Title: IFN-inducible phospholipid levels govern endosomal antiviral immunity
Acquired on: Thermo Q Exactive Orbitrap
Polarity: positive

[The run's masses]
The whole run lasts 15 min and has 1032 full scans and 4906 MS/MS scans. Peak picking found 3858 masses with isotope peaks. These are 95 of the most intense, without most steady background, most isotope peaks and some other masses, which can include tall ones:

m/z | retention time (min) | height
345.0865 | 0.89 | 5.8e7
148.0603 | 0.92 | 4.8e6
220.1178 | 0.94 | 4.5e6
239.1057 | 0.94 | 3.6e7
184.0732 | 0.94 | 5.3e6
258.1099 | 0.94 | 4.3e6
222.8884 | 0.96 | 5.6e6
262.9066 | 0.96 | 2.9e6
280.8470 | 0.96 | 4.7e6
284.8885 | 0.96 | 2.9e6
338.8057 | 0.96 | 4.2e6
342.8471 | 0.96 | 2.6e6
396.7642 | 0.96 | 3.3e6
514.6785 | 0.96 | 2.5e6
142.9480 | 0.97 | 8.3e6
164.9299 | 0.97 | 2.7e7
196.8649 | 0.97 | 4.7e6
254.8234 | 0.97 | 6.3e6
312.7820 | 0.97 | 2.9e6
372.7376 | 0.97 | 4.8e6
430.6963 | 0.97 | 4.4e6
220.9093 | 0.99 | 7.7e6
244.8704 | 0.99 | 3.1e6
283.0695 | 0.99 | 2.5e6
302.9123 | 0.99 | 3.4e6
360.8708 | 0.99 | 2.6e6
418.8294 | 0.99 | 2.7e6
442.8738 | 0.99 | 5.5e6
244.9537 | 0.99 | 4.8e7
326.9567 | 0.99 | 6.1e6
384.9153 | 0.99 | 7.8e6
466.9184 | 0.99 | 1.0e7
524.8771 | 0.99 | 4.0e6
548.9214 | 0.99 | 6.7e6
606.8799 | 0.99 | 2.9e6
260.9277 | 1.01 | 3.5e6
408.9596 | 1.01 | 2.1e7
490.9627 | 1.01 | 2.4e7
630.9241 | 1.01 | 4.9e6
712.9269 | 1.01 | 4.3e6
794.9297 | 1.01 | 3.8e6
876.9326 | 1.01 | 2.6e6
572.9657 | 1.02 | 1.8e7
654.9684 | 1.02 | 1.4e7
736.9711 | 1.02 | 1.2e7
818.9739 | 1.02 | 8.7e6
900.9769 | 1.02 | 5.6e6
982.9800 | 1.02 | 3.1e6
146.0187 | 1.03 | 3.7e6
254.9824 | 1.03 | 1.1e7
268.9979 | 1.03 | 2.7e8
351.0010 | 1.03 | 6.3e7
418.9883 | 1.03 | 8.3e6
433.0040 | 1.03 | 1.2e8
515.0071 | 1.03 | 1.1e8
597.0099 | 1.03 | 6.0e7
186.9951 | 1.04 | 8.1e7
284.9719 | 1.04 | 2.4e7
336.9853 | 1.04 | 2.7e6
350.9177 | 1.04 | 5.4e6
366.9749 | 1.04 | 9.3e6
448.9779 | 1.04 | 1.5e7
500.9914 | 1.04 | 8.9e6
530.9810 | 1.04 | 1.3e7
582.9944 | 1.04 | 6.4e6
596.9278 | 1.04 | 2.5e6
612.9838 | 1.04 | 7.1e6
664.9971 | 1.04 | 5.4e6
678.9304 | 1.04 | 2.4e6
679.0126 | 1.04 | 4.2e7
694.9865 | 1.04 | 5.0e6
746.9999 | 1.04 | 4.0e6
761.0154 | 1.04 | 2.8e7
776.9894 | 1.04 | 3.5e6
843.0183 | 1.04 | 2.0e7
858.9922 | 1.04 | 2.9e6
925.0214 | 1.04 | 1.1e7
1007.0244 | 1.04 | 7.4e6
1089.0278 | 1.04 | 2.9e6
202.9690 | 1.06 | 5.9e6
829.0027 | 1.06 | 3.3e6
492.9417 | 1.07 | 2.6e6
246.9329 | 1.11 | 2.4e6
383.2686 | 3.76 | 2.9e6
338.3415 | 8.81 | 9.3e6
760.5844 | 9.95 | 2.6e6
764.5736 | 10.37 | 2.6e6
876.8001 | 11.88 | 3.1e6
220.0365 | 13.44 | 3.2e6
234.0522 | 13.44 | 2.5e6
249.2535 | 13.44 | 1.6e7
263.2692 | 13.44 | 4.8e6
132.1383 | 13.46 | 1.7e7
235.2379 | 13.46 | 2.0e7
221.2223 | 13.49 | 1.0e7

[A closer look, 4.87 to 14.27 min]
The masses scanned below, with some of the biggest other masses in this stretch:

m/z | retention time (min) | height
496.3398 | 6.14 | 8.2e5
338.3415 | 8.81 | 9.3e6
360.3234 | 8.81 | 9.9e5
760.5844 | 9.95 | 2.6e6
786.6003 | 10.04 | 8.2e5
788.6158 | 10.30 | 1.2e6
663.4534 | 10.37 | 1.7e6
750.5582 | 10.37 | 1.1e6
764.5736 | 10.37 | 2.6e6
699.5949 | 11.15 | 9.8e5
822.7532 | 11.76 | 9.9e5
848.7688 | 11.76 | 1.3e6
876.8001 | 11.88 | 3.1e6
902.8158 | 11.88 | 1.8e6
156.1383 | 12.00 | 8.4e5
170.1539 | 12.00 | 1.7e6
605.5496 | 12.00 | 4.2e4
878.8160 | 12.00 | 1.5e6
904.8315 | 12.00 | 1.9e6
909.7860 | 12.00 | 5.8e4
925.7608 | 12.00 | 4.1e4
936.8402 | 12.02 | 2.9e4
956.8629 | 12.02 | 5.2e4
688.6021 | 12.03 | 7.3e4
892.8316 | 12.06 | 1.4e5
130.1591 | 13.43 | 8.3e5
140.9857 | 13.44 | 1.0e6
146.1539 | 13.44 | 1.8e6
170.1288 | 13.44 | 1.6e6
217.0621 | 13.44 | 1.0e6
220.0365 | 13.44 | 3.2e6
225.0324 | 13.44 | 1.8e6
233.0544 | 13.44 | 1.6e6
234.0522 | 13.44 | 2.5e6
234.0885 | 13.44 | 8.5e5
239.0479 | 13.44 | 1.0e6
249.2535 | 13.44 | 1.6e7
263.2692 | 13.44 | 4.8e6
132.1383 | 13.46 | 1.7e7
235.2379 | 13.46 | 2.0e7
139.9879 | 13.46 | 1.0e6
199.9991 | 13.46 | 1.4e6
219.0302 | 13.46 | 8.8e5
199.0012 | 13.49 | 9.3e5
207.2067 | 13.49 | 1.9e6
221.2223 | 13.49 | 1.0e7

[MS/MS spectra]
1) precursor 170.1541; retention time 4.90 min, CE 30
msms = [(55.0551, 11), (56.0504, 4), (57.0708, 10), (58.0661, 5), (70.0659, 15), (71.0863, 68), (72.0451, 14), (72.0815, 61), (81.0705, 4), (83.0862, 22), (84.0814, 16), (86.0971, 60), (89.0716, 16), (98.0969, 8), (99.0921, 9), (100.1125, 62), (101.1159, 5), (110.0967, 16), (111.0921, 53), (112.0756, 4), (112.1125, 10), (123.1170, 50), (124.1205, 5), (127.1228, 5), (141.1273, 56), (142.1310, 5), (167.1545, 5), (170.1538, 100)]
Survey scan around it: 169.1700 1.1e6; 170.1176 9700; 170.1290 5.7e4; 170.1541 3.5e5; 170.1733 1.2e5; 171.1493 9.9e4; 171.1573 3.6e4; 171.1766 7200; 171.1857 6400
Ion C10H20NO+, likely [M+H]+ of C10H19NO; structure open.
Assigned peaks:
  55.0551 C4H7+
  56.0504 C3H6N+
  57.0708 C4H9+
  58.0661 C3H8N+
  70.0659 C4H8N+
  71.0863 C5H11+ (C5H9NO lost)
  72.0451 C3H6NO+ (C7H14 lost)
  72.0815 C4H10N+ (C6H10O lost)
  81.0705 C6H9+ (C4H11NO lost)
  83.0862 C6H11+ (C4H9NO lost)
  84.0814 C5H10N+ (C5H10O lost)
  86.0971 C5H12N+ (C5H8O lost)
  98.0969 C6H12N+ (C4H8O lost)
  100.1125 C6H14N+ (C4H6O lost)
  110.0967 C7H12N+ (C3H8O lost)
  112.0756 C6H10NO+ (C4H10 lost)
  112.1125 C7H14N+ (C3H6O lost)
  123.1170 C9H15+ (CH5NO lost)
  141.1273 C9H17O+ (CH3N lost)
  170.1538 C10H20NO+ precursor

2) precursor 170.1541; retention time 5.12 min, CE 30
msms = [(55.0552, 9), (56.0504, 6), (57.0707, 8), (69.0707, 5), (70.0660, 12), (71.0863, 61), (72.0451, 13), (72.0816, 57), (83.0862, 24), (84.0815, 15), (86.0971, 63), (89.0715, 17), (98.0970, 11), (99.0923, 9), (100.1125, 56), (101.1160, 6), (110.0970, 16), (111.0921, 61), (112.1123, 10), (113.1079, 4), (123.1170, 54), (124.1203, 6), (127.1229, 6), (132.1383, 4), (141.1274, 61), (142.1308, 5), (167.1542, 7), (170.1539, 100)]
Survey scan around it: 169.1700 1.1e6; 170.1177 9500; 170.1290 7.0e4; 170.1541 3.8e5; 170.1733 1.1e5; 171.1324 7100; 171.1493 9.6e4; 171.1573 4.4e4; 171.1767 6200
Ion C10H20NO+, likely [M+H]+ of C10H19NO; structure open.
Assigned peaks:
  55.0552 C4H7+
  56.0504 C3H6N+
  57.0707 C4H9+
  69.0707 C5H9+
  70.0660 C4H8N+
  71.0863 C5H11+ (C5H9NO lost)
  72.0451 C3H6NO+ (C7H14 lost)
  72.0816 C4H10N+ (C6H10O lost)
  83.0862 C6H11+ (C4H9NO lost)
  84.0815 C5H10N+ (C5H10O lost)
  86.0971 C5H12N+ (C5H8O lost)
  98.0970 C6H12N+ (C4H8O lost)
  100.1125 C6H14N+ (C4H6O lost)
  110.0970 C7H12N+ (C3H8O lost)
  112.1123 C7H14N+ (C3H6O lost)
  123.1170 C9H15+ (CH5NO lost)
  132.1383 C7H18NO+ (C3H2 lost)
  141.1274 C9H17O+ (CH3N lost)
  170.1539 C10H20NO+ precursor

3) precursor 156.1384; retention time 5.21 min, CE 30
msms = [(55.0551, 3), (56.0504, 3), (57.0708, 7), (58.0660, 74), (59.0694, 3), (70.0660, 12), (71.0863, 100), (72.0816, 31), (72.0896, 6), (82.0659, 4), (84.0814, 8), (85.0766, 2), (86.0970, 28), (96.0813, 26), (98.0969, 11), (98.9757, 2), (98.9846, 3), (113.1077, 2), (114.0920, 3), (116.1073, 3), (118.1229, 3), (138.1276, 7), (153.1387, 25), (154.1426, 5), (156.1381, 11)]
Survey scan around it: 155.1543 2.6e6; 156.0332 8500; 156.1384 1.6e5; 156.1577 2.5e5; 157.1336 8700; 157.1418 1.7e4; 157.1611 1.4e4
Ion C9H18NO+, likely [M+H]+ of C9H17NO; structure open.
Assigned peaks:
  57.0708 C4H9+ (C5H9NO lost)
  58.0660 C3H8N+ (C6H10O lost)
  70.0660 C4H8N+ (C5H10O lost)
  71.0863 C5H11+ (C4H7NO lost)
  72.0816 C4H10N+ (C5H8O lost)
  84.0814 C5H10N+ (C4H8O lost)
  86.0970 C5H12N+ (C4H6O lost)
  96.0813 C6H10N+ (C3H8O lost)
  98.0969 C6H12N+ (C3H6O lost)
  138.1276 C9H16N+ (H2O lost)
  156.1381 C9H18NO+ precursor

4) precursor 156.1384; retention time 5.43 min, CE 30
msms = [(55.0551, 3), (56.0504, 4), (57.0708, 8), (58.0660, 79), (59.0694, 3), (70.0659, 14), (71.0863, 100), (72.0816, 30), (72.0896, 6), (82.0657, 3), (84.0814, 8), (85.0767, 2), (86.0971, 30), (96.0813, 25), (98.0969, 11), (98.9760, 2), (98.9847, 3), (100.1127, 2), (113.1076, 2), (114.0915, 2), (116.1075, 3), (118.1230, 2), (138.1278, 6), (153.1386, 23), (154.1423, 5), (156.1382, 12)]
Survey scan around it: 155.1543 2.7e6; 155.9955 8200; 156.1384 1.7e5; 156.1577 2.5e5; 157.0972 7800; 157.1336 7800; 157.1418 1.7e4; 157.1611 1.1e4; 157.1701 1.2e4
Ion C9H18NO+, likely [M+H]+ of C9H17NO; structure open.
Assigned peaks:
  57.0708 C4H9+ (C5H9NO lost)
  58.0660 C3H8N+ (C6H10O lost)
  70.0659 C4H8N+ (C5H10O lost)
  71.0863 C5H11+ (C4H7NO lost)
  72.0816 C4H10N+ (C5H8O lost)
  84.0814 C5H10N+ (C4H8O lost)
  86.0971 C5H12N+ (C4H6O lost)
  96.0813 C6H10N+ (C3H8O lost)
  98.0969 C6H12N+ (C3H6O lost)
  138.1278 C9H16N+ (H2O lost)
  156.1382 C9H18NO+ precursor

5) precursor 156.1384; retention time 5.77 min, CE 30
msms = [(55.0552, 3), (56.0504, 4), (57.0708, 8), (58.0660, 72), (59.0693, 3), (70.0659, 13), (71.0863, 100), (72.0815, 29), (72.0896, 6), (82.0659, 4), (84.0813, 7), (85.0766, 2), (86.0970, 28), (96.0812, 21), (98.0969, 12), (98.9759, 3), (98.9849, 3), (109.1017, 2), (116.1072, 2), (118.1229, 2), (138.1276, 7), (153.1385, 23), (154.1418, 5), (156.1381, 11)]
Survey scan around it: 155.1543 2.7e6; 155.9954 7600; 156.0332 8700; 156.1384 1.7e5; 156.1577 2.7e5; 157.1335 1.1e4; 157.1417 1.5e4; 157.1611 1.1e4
Ion C9H18NO+, likely [M+H]+ of C9H17NO; structure open.
Assigned peaks:
  57.0708 C4H9+ (C5H9NO lost)
  58.0660 C3H8N+ (C6H10O lost)
  70.0659 C4H8N+ (C5H10O lost)
  71.0863 C5H11+ (C4H7NO lost)
  72.0815 C4H10N+ (C5H8O lost)
  84.0813 C5H10N+ (C4H8O lost)
  86.0970 C5H12N+ (C4H6O lost)
  96.0812 C6H10N+ (C3H8O lost)
  98.0969 C6H12N+ (C3H6O lost)
  138.1276 C9H16N+ (H2O lost)
  156.1381 C9H18NO+ precursor

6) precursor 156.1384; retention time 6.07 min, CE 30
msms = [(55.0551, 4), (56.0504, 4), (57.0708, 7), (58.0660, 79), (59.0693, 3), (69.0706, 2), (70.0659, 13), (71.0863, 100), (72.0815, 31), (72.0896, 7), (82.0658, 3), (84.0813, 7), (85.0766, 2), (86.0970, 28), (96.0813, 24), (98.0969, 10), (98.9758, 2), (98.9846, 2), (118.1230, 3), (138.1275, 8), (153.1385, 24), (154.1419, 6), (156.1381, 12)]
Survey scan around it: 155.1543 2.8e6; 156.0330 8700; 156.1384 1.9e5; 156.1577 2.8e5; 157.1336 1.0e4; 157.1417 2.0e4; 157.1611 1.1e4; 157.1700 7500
Ion C9H18NO+, likely [M+H]+ of C9H17NO; structure open.
Assigned peaks:
  57.0708 C4H9+ (C5H9NO lost)
  58.0660 C3H8N+ (C6H10O lost)
  70.0659 C4H8N+ (C5H10O lost)
  71.0863 C5H11+ (C4H7NO lost)
  72.0815 C4H10N+ (C5H8O lost)
  84.0813 C5H10N+ (C4H8O lost)
  86.0970 C5H12N+ (C4H6O lost)
  96.0813 C6H10N+ (C3H8O lost)
  98.0969 C6H12N+ (C3H6O lost)
  138.1275 C9H16N+ (H2O lost)
  156.1381 C9H18NO+ precursor

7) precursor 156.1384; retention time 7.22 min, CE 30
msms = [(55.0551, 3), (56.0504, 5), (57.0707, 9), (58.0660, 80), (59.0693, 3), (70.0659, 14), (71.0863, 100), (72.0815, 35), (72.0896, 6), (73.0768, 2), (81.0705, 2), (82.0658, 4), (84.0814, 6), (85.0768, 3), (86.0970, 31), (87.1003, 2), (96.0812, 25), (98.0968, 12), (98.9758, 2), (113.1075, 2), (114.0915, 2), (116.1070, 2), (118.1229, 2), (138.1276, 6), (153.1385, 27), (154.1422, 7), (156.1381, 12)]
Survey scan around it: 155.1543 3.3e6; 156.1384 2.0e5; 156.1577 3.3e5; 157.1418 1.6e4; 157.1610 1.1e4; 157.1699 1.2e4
Ion C9H18NO+, likely [M+H]+ of C9H17NO; structure open.
Assigned peaks:
  56.0504 C3H6N+
  57.0707 C4H9+ (C5H9NO lost)
  58.0660 C3H8N+ (C6H10O lost)
  70.0659 C4H8N+ (C5H10O lost)
  71.0863 C5H11+ (C4H7NO lost)
  72.0815 C4H10N+ (C5H8O lost)
  82.0658 C5H8N+ (C4H10O lost)
  84.0814 C5H10N+ (C4H8O lost)
  86.0970 C5H12N+ (C4H6O lost)
  96.0812 C6H10N+ (C3H8O lost)
  98.0968 C6H12N+ (C3H6O lost)
  138.1276 C9H16N+ (H2O lost)
  156.1381 C9H18NO+ precursor

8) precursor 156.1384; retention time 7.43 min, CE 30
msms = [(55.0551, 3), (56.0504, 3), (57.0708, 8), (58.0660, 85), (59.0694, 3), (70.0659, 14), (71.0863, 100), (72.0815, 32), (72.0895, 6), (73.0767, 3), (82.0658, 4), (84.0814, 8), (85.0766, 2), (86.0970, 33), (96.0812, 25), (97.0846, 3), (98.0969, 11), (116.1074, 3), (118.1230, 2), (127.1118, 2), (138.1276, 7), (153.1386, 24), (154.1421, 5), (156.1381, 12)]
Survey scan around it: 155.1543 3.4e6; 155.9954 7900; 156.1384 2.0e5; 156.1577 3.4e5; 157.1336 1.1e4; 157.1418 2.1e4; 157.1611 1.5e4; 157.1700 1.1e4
Ion C9H18NO+, likely [M+H]+ of C9H17NO; structure open.
Assigned peaks:
  57.0708 C4H9+ (C5H9NO lost)
  58.0660 C3H8N+ (C6H10O lost)
  70.0659 C4H8N+ (C5H10O lost)
  71.0863 C5H11+ (C4H7NO lost)
  72.0815 C4H10N+ (C5H8O lost)
  84.0814 C5H10N+ (C4H8O lost)
  86.0970 C5H12N+ (C4H6O lost)
  96.0812 C6H10N+ (C3H8O lost)
  98.0969 C6H12N+ (C3H6O lost)
  138.1276 C9H16N+ (H2O lost)
  156.1381 C9H18NO+ precursor

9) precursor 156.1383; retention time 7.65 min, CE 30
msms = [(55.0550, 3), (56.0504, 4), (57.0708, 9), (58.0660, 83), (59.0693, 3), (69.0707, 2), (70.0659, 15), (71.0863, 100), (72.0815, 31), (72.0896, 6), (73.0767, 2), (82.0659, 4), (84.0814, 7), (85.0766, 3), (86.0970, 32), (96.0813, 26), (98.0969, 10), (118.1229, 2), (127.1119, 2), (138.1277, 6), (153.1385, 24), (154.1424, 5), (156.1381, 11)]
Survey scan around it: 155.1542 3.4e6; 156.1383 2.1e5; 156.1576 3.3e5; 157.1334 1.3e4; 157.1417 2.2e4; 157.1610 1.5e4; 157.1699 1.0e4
Ion C9H18NO+, likely [M+H]+ of C9H17NO; structure open.
Assigned peaks:
  57.0708 C4H9+ (C5H9NO lost)
  58.0660 C3H8N+ (C6H10O lost)
  70.0659 C4H8N+ (C5H10O lost)
  71.0863 C5H11+ (C4H7NO lost)
  72.0815 C4H10N+ (C5H8O lost)
  84.0814 C5H10N+ (C4H8O lost)
  86.0970 C5H12N+ (C4H6O lost)
  96.0813 C6H10N+ (C3H8O lost)
  98.0969 C6H12N+ (C3H6O lost)
  138.1277 C9H16N+ (H2O lost)
  156.1381 C9H18NO+ precursor

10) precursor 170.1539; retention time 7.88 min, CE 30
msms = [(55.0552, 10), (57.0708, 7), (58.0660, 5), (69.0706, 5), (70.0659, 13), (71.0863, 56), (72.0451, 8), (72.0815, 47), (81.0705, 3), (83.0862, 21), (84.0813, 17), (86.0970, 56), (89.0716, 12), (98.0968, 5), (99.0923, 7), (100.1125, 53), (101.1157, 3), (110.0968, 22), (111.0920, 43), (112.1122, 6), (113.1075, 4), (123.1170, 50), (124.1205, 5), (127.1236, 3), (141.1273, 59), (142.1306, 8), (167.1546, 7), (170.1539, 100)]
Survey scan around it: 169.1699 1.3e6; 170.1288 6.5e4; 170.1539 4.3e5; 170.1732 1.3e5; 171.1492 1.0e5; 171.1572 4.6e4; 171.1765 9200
Ion C10H20NO+, likely [M+H]+ of C10H19NO; structure open.
Assigned peaks:
  55.0552 C4H7+
  57.0708 C4H9+
  58.0660 C3H8N+
  69.0706 C5H9+
  70.0659 C4H8N+
  71.0863 C5H11+ (C5H9NO lost)
  72.0451 C3H6NO+ (C7H14 lost)
  72.0815 C4H10N+ (C6H10O lost)
  81.0705 C6H9+ (C4H11NO lost)
  83.0862 C6H11+ (C4H9NO lost)
  84.0813 C5H10N+ (C5H10O lost)
  86.0970 C5H12N+ (C5H8O lost)
  98.0968 C6H12N+ (C4H8O lost)
  100.1125 C6H14N+ (C4H6O lost)
  110.0968 C7H12N+ (C3H8O lost)
  112.1122 C7H14N+ (C3H6O lost)
  123.1170 C9H15+ (CH5NO lost)
  141.1273 C9H17O+ (CH3N lost)
  170.1539 C10H20NO+ precursor

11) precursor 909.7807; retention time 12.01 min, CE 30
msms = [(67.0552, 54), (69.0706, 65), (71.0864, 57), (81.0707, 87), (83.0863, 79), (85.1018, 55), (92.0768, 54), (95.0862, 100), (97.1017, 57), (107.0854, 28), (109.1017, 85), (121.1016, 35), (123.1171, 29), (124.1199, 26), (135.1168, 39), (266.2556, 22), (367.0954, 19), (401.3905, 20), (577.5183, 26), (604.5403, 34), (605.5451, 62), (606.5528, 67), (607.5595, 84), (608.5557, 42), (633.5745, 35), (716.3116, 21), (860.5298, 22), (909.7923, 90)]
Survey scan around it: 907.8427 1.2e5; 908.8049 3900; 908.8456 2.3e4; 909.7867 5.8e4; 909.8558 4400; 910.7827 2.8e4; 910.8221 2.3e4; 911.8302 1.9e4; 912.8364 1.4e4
Low-mass fragments fit 123.1171 C9H15+, 121.1016 C9H13+, 109.1017 C8H13+, 97.1017 C7H13+, 95.0862 C7H11+, 85.1018 C6H13+, 83.0863 C6H11+, 69.0706 C5H9+.

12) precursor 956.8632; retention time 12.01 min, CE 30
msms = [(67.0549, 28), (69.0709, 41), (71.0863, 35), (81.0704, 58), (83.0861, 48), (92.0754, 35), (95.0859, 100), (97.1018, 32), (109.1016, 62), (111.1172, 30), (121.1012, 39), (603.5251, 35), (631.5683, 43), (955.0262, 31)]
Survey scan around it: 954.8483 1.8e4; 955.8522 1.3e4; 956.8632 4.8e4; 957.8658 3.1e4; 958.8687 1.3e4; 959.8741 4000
Best ion formula, uncertain: C61H114NO6+.
Assigned peaks:
  67.0549 C5H7+
  69.0709 C5H9+
  71.0863 C5H11+
  81.0704 C6H9+
  83.0861 C6H11+
  95.0859 C7H11+
  97.1018 C7H13+
  109.1016 C8H13+
  111.1172 C8H15+
  121.1012 C9H13+
  603.5251 C38H69NO4+•
  631.5683 C41H75O4+

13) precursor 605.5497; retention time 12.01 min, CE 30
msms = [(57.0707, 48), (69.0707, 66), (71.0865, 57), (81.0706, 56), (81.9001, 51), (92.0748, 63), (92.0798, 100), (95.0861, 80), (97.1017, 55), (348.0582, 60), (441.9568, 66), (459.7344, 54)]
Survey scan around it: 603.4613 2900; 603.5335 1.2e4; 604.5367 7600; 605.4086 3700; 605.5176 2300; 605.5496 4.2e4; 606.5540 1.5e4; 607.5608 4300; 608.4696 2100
Best ion formula, uncertain: C39H73O4+. Much of the strong signal is not assigned to this ion.

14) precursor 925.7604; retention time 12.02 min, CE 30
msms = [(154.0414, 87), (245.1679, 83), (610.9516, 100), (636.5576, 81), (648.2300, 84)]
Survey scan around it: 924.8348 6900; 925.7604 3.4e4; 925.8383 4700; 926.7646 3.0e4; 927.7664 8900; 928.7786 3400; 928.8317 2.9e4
Best ion formula, uncertain: C57H106KO6+. This ion alone may not settle the call.

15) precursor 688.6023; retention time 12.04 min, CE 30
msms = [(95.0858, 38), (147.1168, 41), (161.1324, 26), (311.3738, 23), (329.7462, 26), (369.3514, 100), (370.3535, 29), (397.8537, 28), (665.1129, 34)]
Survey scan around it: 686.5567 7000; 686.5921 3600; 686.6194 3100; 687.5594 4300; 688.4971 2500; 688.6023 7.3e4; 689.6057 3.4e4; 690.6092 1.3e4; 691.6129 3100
Fragments are those of a cholesteryl ester. Mass fits CE 20:5, C47H74O2, as [M+NH4]+. The chain is known only by its carbons and double bonds.
Assigned peaks:
  95.0858 C7H11+
  147.1168 C11H15+
  161.1324 C12H17+

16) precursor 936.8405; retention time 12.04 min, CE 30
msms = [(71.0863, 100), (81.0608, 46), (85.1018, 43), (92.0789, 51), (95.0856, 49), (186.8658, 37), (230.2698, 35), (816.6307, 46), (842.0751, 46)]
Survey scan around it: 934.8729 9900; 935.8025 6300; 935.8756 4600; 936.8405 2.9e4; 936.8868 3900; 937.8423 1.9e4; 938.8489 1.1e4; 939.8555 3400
Best ion formula, uncertain: C61H110NO5+. This scan alone may not settle the call. Much of the strong signal is not assigned to this ion.

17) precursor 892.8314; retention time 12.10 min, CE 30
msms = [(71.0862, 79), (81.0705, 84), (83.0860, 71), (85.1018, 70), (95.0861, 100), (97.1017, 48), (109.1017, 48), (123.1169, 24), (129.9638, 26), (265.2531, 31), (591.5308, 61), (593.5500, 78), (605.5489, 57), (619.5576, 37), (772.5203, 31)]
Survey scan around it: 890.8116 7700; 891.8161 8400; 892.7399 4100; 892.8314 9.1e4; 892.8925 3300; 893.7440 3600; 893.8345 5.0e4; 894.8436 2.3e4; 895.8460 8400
Ion formula C56H110NO6+; adduct and structure open. Likely class: Glycerolipids.
Assigned peaks:
  71.0862 C5H11+
  81.0705 C6H9+
  83.0860 C6H11+
  85.1018 C6H13+
  95.0861 C7H11+
  97.1017 C7H13+
  109.1017 C8H13+
  123.1169 C9H15+
  265.2531 C18H33O+
  619.5576 C39H73NO4+•

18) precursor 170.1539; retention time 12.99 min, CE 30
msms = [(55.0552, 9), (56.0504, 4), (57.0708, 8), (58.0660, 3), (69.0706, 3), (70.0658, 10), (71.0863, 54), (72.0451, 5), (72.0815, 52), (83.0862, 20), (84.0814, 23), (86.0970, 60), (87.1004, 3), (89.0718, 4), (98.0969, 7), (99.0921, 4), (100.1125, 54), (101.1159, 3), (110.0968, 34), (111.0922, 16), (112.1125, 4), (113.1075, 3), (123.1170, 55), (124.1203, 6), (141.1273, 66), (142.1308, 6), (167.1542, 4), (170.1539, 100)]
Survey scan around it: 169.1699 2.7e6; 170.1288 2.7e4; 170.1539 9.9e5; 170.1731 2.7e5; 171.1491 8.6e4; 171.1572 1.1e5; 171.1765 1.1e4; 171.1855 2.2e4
Ion C10H20NO+, likely [M+H]+ of C10H19NO; structure open.
Assigned peaks:
  55.0552 C4H7+
  56.0504 C3H6N+
  57.0708 C4H9+
  58.0660 C3H8N+
  69.0706 C5H9+
  70.0658 C4H8N+
  71.0863 C5H11+ (C5H9NO lost)
  72.0451 C3H6NO+ (C7H14 lost)
  72.0815 C4H10N+ (C6H10O lost)
  83.0862 C6H11+ (C4H9NO lost)
  84.0814 C5H10N+ (C5H10O lost)
  86.0970 C5H12N+ (C5H8O lost)
  98.0969 C6H12N+ (C4H8O lost)
  100.1125 C6H14N+ (C4H6O lost)
  110.0968 C7H12N+ (C3H8O lost)
  112.1125 C7H14N+ (C3H6O lost)
  123.1170 C9H15+ (CH5NO lost)
  141.1273 C9H17O+ (CH3N lost)
  170.1539 C10H20NO+ precursor

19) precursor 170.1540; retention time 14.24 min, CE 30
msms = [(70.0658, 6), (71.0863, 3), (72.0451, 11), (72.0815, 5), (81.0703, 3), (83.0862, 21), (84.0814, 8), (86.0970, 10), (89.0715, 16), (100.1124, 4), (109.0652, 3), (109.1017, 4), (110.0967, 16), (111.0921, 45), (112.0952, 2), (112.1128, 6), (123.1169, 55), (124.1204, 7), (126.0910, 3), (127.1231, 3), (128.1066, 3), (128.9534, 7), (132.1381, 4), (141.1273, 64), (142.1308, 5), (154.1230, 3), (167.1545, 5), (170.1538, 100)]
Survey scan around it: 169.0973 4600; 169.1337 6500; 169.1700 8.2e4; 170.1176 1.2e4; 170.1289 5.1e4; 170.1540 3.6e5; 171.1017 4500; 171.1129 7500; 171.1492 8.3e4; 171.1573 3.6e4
Ion C10H20NO+, likely [M+H]+ of C10H19NO; structure open.
Assigned peaks:
  70.0658 C4H8N+
  71.0863 C5H11+ (C5H9NO lost)
  72.0451 C3H6NO+ (C7H14 lost)
  72.0815 C4H10N+ (C6H10O lost)
  81.0703 C6H9+ (C4H11NO lost)
  83.0862 C6H11+ (C4H9NO lost)
  84.0814 C5H10N+ (C5H10O lost)
  86.0970 C5H12N+ (C5H8O lost)
  100.1124 C6H14N+ (C4H6O lost)
  109.1017 C8H13+ (C2H7NO lost)
  110.0967 C7H12N+ (C3H8O lost)
  112.1128 C7H14N+ (C3H6O lost)
  123.1169 C9H15+ (CH5NO lost)
  126.0910 C7H12NO+ (C3H8 lost)
  128.1066 C7H14NO+ (C3H6 lost)
  132.1381 C7H18NO+ (C3H2 lost)
  141.1273 C9H17O+ (CH3N lost)
  154.1230 C9H16NO+ (CH4 lost)
  170.1538 C10H20NO+ precursor

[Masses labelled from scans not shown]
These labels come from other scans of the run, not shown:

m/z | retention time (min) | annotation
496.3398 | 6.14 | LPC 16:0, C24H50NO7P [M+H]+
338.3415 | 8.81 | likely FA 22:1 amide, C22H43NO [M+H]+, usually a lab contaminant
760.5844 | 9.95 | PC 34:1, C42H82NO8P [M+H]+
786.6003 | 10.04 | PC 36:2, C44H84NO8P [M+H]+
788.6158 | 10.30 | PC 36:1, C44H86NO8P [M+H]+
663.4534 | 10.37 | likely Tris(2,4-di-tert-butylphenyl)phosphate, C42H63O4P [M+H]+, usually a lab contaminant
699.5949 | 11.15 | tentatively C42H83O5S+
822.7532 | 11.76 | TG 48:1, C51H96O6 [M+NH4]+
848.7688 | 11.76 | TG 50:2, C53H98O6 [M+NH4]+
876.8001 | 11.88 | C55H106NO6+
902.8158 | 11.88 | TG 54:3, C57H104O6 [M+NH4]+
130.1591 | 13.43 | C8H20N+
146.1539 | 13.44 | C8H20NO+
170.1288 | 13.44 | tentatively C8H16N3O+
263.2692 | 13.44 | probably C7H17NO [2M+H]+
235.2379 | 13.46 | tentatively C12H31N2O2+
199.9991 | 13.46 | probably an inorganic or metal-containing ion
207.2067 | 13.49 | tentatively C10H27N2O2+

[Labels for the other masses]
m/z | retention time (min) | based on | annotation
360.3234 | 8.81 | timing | probably [M+Na]+ of the molecule that gives 338.3415 (likely FA 22:1 amide), usually a lab contaminant
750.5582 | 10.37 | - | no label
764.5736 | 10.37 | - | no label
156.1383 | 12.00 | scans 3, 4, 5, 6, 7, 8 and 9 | probably C9H17NO [M+H]+
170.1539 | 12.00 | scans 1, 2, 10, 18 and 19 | probably C10H19NO [M+H]+
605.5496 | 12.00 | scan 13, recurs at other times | tentatively C39H73O4+ (the spectrum may be mixed) (perhaps background, or a peak's tail)
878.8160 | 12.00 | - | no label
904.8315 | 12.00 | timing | probably [M+NH4]+ of the molecule that gives 925.7608 (tentatively C57H106O6)
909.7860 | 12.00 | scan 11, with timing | probably [M+Na]+ of the molecule that gives 925.7608 (tentatively C57H106O6)
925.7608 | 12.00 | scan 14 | tentatively C57H106KO6+, which with 909.7860 and 904.8315 fits [M+K]+ of C57H106O6
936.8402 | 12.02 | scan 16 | tentatively C61H110NO5+ (the spectrum may be mixed)
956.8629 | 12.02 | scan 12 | tentatively C61H114NO6+
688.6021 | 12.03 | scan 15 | CE 20:5, C47H74O2 [M+NH4]+
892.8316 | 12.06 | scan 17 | C56H110NO6+
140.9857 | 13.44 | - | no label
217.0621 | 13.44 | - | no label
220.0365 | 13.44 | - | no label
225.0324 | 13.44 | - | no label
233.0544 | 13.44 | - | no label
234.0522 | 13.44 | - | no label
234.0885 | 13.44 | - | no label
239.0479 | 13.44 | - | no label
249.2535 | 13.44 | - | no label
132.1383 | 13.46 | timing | probably [M+H]+ of the molecule that gives 263.2692 (C7H17NO)
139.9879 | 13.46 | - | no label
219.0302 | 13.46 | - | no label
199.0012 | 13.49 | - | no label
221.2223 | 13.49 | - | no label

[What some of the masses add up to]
- At 8.81 min, 2 masses probably come from one molecule, likely FA 22:1 amide (C22H43NO), usually a lab contaminant: 338.3415 [M+H]+ and 360.3234 [M+Na]+.
- At 12.00 min, 3 masses probably come from one molecule, C57H106O6: 925.7608 [M+K]+, 909.7860 [M+Na]+ and 904.8315 [M+NH4]+.
- At 13.44 min, 2 masses probably come from one molecule, C7H17NO: 263.2692 [2M+H]+ and 132.1383 [M+H]+.